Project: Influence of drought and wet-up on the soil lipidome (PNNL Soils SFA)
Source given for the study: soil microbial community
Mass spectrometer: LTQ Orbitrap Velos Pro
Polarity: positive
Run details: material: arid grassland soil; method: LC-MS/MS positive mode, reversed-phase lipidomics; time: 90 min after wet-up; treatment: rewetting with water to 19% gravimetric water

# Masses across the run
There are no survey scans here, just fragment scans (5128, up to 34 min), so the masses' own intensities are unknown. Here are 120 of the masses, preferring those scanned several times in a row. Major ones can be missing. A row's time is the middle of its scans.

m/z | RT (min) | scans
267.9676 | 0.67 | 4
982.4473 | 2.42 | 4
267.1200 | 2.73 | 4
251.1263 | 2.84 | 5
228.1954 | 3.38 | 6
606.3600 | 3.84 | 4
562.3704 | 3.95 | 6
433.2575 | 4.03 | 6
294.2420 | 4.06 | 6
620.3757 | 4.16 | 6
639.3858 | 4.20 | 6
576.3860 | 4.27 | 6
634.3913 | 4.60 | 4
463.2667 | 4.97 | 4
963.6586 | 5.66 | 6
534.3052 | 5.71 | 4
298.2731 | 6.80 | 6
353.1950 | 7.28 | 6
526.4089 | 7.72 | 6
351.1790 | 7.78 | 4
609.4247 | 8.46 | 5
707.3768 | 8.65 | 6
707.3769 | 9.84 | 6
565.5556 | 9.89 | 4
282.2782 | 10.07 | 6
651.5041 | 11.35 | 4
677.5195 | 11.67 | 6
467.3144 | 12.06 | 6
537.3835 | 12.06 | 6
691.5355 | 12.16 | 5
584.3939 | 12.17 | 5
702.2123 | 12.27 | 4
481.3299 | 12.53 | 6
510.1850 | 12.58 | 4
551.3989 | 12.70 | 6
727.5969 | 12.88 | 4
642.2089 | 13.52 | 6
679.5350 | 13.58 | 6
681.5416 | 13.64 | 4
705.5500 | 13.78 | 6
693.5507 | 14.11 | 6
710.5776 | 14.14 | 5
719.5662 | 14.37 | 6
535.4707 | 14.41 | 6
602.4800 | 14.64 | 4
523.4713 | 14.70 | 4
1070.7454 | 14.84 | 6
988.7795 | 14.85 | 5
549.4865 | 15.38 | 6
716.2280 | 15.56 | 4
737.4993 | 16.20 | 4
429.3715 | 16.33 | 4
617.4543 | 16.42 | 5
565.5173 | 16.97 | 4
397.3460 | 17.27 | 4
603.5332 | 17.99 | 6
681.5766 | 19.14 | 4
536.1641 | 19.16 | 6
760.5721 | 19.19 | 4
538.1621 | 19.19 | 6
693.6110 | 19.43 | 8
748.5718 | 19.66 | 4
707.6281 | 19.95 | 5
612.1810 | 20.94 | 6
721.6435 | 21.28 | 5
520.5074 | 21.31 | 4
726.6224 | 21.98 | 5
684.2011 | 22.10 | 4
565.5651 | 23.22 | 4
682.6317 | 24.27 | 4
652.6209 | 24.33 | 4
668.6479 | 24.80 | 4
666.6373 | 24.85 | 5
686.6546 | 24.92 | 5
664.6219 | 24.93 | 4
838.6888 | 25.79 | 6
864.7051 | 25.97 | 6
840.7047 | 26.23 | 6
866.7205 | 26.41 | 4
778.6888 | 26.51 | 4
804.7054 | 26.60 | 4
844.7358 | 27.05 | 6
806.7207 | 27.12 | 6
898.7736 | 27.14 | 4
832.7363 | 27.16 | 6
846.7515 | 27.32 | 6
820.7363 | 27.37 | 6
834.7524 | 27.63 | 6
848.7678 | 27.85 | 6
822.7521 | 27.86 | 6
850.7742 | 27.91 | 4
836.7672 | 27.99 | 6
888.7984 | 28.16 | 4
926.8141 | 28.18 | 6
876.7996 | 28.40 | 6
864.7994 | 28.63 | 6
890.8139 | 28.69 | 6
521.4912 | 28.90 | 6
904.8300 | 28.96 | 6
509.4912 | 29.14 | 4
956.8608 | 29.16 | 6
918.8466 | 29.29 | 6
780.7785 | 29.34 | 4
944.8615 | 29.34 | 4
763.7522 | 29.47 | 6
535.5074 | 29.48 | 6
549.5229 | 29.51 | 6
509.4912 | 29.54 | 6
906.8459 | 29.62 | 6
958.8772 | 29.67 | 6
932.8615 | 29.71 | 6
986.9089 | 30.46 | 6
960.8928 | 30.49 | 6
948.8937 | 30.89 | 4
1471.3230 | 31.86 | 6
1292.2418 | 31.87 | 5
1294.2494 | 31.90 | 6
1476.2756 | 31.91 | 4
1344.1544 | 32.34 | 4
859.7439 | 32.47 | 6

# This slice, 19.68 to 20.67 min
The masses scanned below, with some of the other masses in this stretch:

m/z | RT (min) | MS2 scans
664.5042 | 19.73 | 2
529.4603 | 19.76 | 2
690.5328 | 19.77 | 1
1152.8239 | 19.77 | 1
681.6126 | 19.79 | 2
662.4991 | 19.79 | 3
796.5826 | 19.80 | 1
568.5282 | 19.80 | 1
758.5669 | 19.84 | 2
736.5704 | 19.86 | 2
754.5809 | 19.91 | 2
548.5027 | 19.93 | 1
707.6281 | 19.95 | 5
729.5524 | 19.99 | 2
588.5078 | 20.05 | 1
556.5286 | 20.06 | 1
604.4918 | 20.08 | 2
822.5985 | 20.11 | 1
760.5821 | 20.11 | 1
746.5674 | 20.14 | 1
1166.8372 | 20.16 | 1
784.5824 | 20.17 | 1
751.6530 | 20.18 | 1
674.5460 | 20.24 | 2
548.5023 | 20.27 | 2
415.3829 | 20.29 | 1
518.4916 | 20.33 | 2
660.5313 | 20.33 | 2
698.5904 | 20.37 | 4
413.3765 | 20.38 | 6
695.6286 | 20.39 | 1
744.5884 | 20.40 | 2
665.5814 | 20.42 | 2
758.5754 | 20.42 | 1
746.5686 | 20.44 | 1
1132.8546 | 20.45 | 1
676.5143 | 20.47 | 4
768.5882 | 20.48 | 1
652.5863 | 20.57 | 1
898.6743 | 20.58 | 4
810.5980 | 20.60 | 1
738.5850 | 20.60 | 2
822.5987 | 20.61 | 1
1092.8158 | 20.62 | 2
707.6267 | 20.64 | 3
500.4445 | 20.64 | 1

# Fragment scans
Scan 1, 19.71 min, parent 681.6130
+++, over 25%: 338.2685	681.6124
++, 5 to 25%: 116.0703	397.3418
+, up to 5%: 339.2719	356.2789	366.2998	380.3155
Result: Best ion formula, uncertain: C41H81N2O5+.
Ranked candidates for C41H80N2O5 [M+H]+:
0.24 CCCCCCCCCCCCCCCCCC(=O)OC(CCCCCCCCC)CCCCCCCC(=O)NC(CCCN)C(=O)O
0.11 CCCCCCCCCCCCCCCCCC(=O)OC(CCCCCCCCCCCCCCC)CC(=O)NC(CCCN)C(=O)O
0.06 5-amino-2-(9-hexadecanoyloxyicosanoylamino)pentanoic acid, CCCCCCCCCCCCCCCC(=O)OC(CCCCCCCCCCC)CCCCCCCC(=O)NC(CCCN)C(=O)O
0.59 not listed
Peak formulas, by exact mass:
116.0703 = C5H10NO2+
338.2685 = C20H36NO3+
356.2789 = C20H38NO4+
366.2998 = C22H40NO3+
380.3155 = C23H42NO3+
397.3418 = C23H45N2O3+
681.6124 = C41H81N2O5+ (precursor)

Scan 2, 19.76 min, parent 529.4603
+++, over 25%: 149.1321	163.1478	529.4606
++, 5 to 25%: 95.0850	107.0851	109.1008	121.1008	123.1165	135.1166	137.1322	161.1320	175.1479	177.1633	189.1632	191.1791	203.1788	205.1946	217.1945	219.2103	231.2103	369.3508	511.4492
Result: C35H61O3+; most likely C35H60O3 as [M+H]+. No structure assigned. Likely class: Prenol lipids.
Peak formulas, by exact mass:
95.0850 = C7H11+
107.0851 = C8H11+
109.1008 = C8H13+
121.1008 = C9H13+
123.1165 = C9H15+
135.1166 = C10H15+
137.1322 = C10H17+
149.1321 = C11H17+
161.1320 = C12H17+
163.1478 = C12H19+
175.1479 = C13H19+
177.1633 = C13H21+
189.1632 = C14H21+
191.1791 = C14H23+
203.1788 = C15H23+
205.1946 = C15H25+
217.1945 = C16H25+
219.2103 = C16H27+
231.2103 = C17H27+
369.3508 = C27H45+
511.4492 = C35H59O2+ loss of H2O
529.4606 = C35H61O3+ (precursor)

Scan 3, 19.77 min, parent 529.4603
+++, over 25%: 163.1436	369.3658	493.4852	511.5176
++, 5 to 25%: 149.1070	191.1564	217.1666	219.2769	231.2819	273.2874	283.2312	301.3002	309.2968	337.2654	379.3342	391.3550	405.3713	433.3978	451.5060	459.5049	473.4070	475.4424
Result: Composition C35H61O3+; not identified further. A better scan would help confirm this. Much of the strong signal is not assigned to this ion.

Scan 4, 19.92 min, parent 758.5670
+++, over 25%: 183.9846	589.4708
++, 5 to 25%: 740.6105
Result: Best ion formula, uncertain: C42H81NO8P+. A better scan would help confirm this. Much of the strong signal is not assigned to this ion.

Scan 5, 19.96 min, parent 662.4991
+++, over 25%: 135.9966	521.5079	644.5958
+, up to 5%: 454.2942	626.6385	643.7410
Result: Likely inorganic or metal-containing ion.

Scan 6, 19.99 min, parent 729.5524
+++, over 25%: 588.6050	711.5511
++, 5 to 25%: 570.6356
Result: Composition C40H78N2O7P+; not identified further. A better scan would help confirm this. Much of the strong signal is not assigned to this ion.

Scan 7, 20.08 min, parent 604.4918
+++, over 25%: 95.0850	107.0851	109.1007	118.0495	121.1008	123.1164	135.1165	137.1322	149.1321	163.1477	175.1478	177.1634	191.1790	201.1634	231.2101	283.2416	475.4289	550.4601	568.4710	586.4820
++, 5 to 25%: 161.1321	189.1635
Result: C37H66NO5+; most likely C37H65NO5 as [M+H]+. No structure assigned. Likely class: Prenol lipids.
Peak formulas, by exact mass:
95.0850 = C7H11+
107.0851 = C8H11+
109.1007 = C8H13+
118.0495 = C4H8NO3+
121.1008 = C9H13+
123.1164 = C9H15+
135.1165 = C10H15+
137.1322 = C10H17+
149.1321 = C11H17+
161.1321 = C12H17+
163.1477 = C12H19+
175.1478 = C13H19+
177.1634 = C13H21+
189.1635 = C14H21+
191.1790 = C14H23+
201.1634 = C15H21+
231.2101 = C17H27+
283.2416 = C21H31+
475.4289 = C35H55+
550.4601 = C37H60NO2+ loss of 3 H2O
568.4710 = C37H62NO3+ loss of 2 H2O
586.4820 = C37H64NO4+ loss of H2O

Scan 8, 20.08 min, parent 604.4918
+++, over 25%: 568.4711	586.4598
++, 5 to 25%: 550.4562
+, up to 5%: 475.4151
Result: C37H66NO5+; most likely C37H65NO5 as [M+H]+. No structure assigned. Likely class: Prenol lipids. A better scan would help confirm this.
Peak formulas, by exact mass:
475.4151 = C31H55O3+
550.4562 = C34H62O5+•
568.4711 = C37H62NO3+ loss of 2 H2O
586.4598 = C37H62O5+•

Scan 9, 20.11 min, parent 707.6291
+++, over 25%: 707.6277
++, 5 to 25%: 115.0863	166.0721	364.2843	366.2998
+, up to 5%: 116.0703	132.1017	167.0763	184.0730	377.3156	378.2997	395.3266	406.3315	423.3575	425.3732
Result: Best ion formula, uncertain: C43H83N2O5+.
Ranked candidates for C43H82N2O5 [M+H]+:
0.41 CCCCCCCCC=CCCCCCCCC(=O)OC(CCCCCCCCCCC)CCCCCCCC(=O)NC(CCCN)C(=O)O
0.05 CCCCCCCCC=CC(CCCCCCC(=O)NC(CCCN)C(=O)O)OC(=O)CCCCCCCCCCCCCCCCCCC
0.54 not listed
Peak formulas, by exact mass:
115.0863 = C5H11N2O+
116.0703 = C5H10NO2+
132.1017 = C6H14NO2+
364.2843 = C22H38NO3+
366.2998 = C22H40NO3+
377.3156 = C23H41N2O2+
378.2997 = C23H40NO3+
395.3266 = C23H43N2O3+
406.3315 = C25H44NO3+
423.3575 = C25H47N2O3+
425.3732 = C25H49N2O3+
707.6277 = C43H83N2O5+ (precursor)

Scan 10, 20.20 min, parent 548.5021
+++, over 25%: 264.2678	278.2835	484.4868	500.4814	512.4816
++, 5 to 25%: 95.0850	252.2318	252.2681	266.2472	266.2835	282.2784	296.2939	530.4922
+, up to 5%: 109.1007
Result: [M+H]+ of Cer 35:3;O2, C35H65NO3 (rule-based lipid annotation).
Peak formulas, by exact mass:
95.0850 = C7H11+
109.1007 = C8H13+
252.2318 = C16H30NO+
252.2681 = C17H34N+
264.2678 = C18H34N+
266.2472 = C17H32NO+
266.2835 = C18H36N+
278.2835 = C19H36N+
282.2784 = C18H36NO+
296.2939 = C19H38NO+
484.4868 = C34H62N+ loss of CH2O2 + H2O
500.4814 = C34H62NO+ loss of CH4O2
512.4816 = C35H62NO+ loss of 2 H2O
530.4922 = C35H64NO2+ loss of H2O

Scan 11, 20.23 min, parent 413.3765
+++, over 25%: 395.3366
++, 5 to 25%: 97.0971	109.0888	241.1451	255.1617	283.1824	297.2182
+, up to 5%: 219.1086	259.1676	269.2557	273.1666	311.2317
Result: Best ion formula, uncertain: C29H49O+. A better scan would help confirm this. Much of the strong signal is not assigned to this ion.

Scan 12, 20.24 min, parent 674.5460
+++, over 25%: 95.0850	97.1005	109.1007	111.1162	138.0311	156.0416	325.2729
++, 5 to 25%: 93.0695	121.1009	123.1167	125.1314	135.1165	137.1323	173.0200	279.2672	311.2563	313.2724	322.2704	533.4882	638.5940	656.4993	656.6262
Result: C38H77NO6P+; most likely C38H76NO6P as [M+H]+. No structure assigned.
Peak formulas, by exact mass:
93.0695 = C7H9+
95.0850 = C7H11+
97.1005 = C7H13+
109.1007 = C8H13+
111.1162 = C8H15+
121.1009 = C9H13+
123.1167 = C9H15+
125.1314 = C9H17+
135.1165 = C10H15+
137.1323 = C10H17+
138.0311 = C3H9NO3P+
156.0416 = C3H11NO4P+
173.0200 = C3H10O6P+
279.2672 = C19H35O+
311.2563 = C19H35O3+
313.2724 = C19H37O3+
325.2729 = C20H37O3+

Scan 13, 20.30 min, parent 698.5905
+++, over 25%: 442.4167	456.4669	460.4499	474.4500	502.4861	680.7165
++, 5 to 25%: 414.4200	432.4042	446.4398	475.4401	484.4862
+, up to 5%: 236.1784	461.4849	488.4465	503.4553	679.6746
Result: C41H80NO7+; most likely C41H79NO7 as [M+H]+. No structure assigned. Likely class: Glycerolipids. A better scan would help confirm this.
Peak formulas, by exact mass:
414.4200 = C30H54+•
432.4042 = C25H54NO4+
456.4669 = C33H60+•
460.4499 = C31H58NO+
474.4500 = C28H60NO4+

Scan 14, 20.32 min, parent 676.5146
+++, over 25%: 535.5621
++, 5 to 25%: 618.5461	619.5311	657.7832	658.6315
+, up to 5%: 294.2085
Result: Likely inorganic or metal-containing ion. A better scan would help confirm this.

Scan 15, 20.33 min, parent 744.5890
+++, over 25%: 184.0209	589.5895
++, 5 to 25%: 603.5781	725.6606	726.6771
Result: Best ion formula, uncertain: C42H83NO7P+. A better scan would help confirm this. Much of the strong signal is not assigned to this ion.

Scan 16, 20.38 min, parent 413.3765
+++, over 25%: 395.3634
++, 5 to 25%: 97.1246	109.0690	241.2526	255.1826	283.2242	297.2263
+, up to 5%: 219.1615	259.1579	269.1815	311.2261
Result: C29H49O+; most likely C29H48O as [M+H]+. No structure assigned.

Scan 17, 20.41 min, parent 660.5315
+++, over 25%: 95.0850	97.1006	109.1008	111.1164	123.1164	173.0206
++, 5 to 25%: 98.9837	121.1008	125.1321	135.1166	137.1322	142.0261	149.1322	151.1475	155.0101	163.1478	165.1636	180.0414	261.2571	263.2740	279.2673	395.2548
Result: Best ion formula, uncertain: C37H75NO6P+. Likely class: Glycerophospholipids.
Peak formulas, by exact mass:
95.0850 = C7H11+
97.1006 = C7H13+
98.9837 = H4O4P+
109.1008 = C8H13+
111.1164 = C8H15+
121.1008 = C9H13+
123.1164 = C9H15+
125.1321 = C9H17+
135.1166 = C10H15+
137.1322 = C10H17+
142.0261 = C2H9NO4P+
149.1322 = C11H17+
151.1475 = C11H19+
155.0101 = C3H8O5P+
163.1478 = C12H19+
165.1636 = C12H21+
173.0206 = C3H10O6P+
180.0414 = C5H11NO4P+
261.2571 = C19H33+
279.2673 = C19H35O+
395.2548 = C19H40O6P+

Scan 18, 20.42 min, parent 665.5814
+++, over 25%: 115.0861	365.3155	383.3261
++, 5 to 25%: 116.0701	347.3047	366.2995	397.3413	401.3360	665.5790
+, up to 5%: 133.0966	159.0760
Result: C40H77N2O5+; most likely C40H76N2O5 as [M+H]+. No structure assigned. Likely class: Carboxylic acids and derivatives.
Ranked candidates for C40H76N2O5 [M+H]+:
0.18 CCCCCCCCC=CCCCCCCCC(=O)OC(CCCCCCCCCCCCCC)CC(=O)NC(CCCN)C(=O)O (in silico)
0.09 CCCCCCCCC=CCCCCCCCC(=O)OC(CCCCCCCC)CCCCCCCC(=O)NC(CCCN)C(=O)O
0.73 not listed
Peak formulas, by exact mass:
115.0861 = C5H11N2O+
116.0701 = C5H10NO2+
133.0966 = C5H13N2O2+
159.0760 = C6H11N2O3+
347.3047 = C22H39N2O+
365.3155 = C22H41N2O2+
366.2995 = C22H40NO3+
383.3261 = C22H43N2O3+
397.3413 = C23H45N2O3+
401.3360 = C22H45N2O4+
665.5790 = C40H77N2O5+ (precursor)

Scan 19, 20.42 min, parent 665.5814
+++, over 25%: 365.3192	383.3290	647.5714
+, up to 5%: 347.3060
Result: C40H77N2O5+; most likely C40H76N2O5 as [M+H]+. No structure assigned. Likely class: Carboxylic acids and derivatives. A better scan would help confirm this.
Ranked candidates for C40H76N2O5 [M+H]+:
0.16 CCCCCCCCC=CCCCCCCCC(=O)OC(CCCCCCCCCCCCCC)CC(=O)NC(CCCN)C(=O)O (in silico)
0.08 CCCCCCCCC=CCCCCCCCC(=O)OC(CCCCCCCC)CCCCCCCC(=O)NC(CCCN)C(=O)O
0.76 not listed
Peak formulas, by exact mass:
347.3060 = C22H39N2O+
365.3192 = C27H41+
647.5714 = C40H75N2O4+ loss of H2O

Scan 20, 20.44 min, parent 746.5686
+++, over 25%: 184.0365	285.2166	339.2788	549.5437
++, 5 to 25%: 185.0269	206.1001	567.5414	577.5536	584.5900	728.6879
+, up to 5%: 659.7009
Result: Tentatively the lipid PE 36:1 (C41H80NO8P, [M+H]+).
Peak formulas, by exact mass:
184.0365 = C4H11NO5P+
577.5536 = C38H73O3+

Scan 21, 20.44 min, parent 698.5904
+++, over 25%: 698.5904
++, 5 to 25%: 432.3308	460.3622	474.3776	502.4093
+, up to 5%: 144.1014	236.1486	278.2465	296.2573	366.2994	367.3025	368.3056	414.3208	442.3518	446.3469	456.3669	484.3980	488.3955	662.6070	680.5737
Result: Fragments are those of a DGTS or DGTA betaine lipid. Mass fits DGTS 31:0, C41H79NO7, as [M+H]+.
Peak formulas, by exact mass:
144.1014 = C7H14NO2+
236.1486 = C10H22NO5+
278.2465 = C18H32NO+
296.2573 = C18H34NO2+
366.2994 = C22H40NO3+
414.3208 = C23H44NO5+
432.3308 = C23H46NO6+
442.3518 = C25H48NO5+
446.3469 = C24H48NO6+
456.3669 = C26H50NO5+
460.3622 = C25H50NO6+
474.3776 = C26H52NO6+
484.3980 = C28H54NO5+
488.3955 = C27H54NO6+
502.4093 = C28H56NO6+
698.5904 = C41H80NO7+ (precursor)

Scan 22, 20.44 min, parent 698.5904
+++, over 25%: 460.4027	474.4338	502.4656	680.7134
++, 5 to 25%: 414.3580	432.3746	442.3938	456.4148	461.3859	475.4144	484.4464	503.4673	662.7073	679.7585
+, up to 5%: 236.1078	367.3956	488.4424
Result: Composition C41H80NO7+; not identified further. A better scan would help confirm this.

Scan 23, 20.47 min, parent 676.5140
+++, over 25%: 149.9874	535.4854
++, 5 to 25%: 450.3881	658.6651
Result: Likely inorganic or metal-containing ion. A better scan would help confirm this.

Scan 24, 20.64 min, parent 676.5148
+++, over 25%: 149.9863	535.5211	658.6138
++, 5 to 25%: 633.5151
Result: Likely inorganic or metal-containing ion. A better scan would help confirm this.

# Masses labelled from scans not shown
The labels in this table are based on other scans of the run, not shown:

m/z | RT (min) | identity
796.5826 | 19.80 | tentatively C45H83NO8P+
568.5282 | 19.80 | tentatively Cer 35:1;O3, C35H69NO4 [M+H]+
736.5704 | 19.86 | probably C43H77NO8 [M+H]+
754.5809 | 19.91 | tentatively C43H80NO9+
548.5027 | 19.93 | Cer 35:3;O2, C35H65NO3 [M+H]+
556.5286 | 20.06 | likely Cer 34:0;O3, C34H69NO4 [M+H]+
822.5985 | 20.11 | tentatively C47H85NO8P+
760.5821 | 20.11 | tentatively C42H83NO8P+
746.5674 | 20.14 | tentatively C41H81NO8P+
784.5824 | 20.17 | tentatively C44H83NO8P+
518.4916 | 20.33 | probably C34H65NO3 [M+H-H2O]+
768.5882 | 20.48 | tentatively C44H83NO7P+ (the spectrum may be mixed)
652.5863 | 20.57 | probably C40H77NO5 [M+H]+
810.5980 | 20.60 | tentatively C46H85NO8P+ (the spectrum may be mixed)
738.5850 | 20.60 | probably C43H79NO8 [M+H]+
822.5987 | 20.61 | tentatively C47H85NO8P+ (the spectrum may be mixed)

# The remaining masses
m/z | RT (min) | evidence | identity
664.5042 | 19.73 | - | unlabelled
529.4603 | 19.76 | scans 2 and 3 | probably C35H60O3 [M+H]+
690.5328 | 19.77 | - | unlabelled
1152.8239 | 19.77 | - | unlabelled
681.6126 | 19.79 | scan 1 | tentatively C41H81N2O5+
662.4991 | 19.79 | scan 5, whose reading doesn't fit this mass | unlabelled
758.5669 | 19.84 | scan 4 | tentatively C42H81NO8P+ (the spectrum may be mixed)
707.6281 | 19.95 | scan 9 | tentatively C43H83N2O5+
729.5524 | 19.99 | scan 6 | probably C40H78N2O7P+ (the spectrum may be mixed)
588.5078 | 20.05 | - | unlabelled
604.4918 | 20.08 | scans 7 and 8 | probably C37H65NO5 [M+H]+
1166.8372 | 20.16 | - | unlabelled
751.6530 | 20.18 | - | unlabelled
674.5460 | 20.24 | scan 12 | probably C38H76NO6P [M+H]+
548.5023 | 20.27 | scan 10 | Cer 35:3;O2, C35H65NO3 [M+H]+
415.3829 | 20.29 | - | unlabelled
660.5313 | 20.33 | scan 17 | tentatively C37H75NO6P+
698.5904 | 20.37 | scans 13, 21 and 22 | DGTS 31:0, C41H79NO7 [M+H]+
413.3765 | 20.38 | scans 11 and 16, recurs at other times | probably C29H48O [M+H]+ (perhaps background, or a peak's tail)
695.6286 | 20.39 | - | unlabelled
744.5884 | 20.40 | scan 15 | tentatively C42H83NO7P+ (the spectrum may be mixed)
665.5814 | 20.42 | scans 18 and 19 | probably C40H76N2O5 [M+H]+
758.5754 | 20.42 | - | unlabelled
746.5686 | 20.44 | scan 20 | tentatively PE 36:1, C41H80NO8P [M+H]+
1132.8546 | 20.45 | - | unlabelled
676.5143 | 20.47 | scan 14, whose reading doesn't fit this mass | unlabelled
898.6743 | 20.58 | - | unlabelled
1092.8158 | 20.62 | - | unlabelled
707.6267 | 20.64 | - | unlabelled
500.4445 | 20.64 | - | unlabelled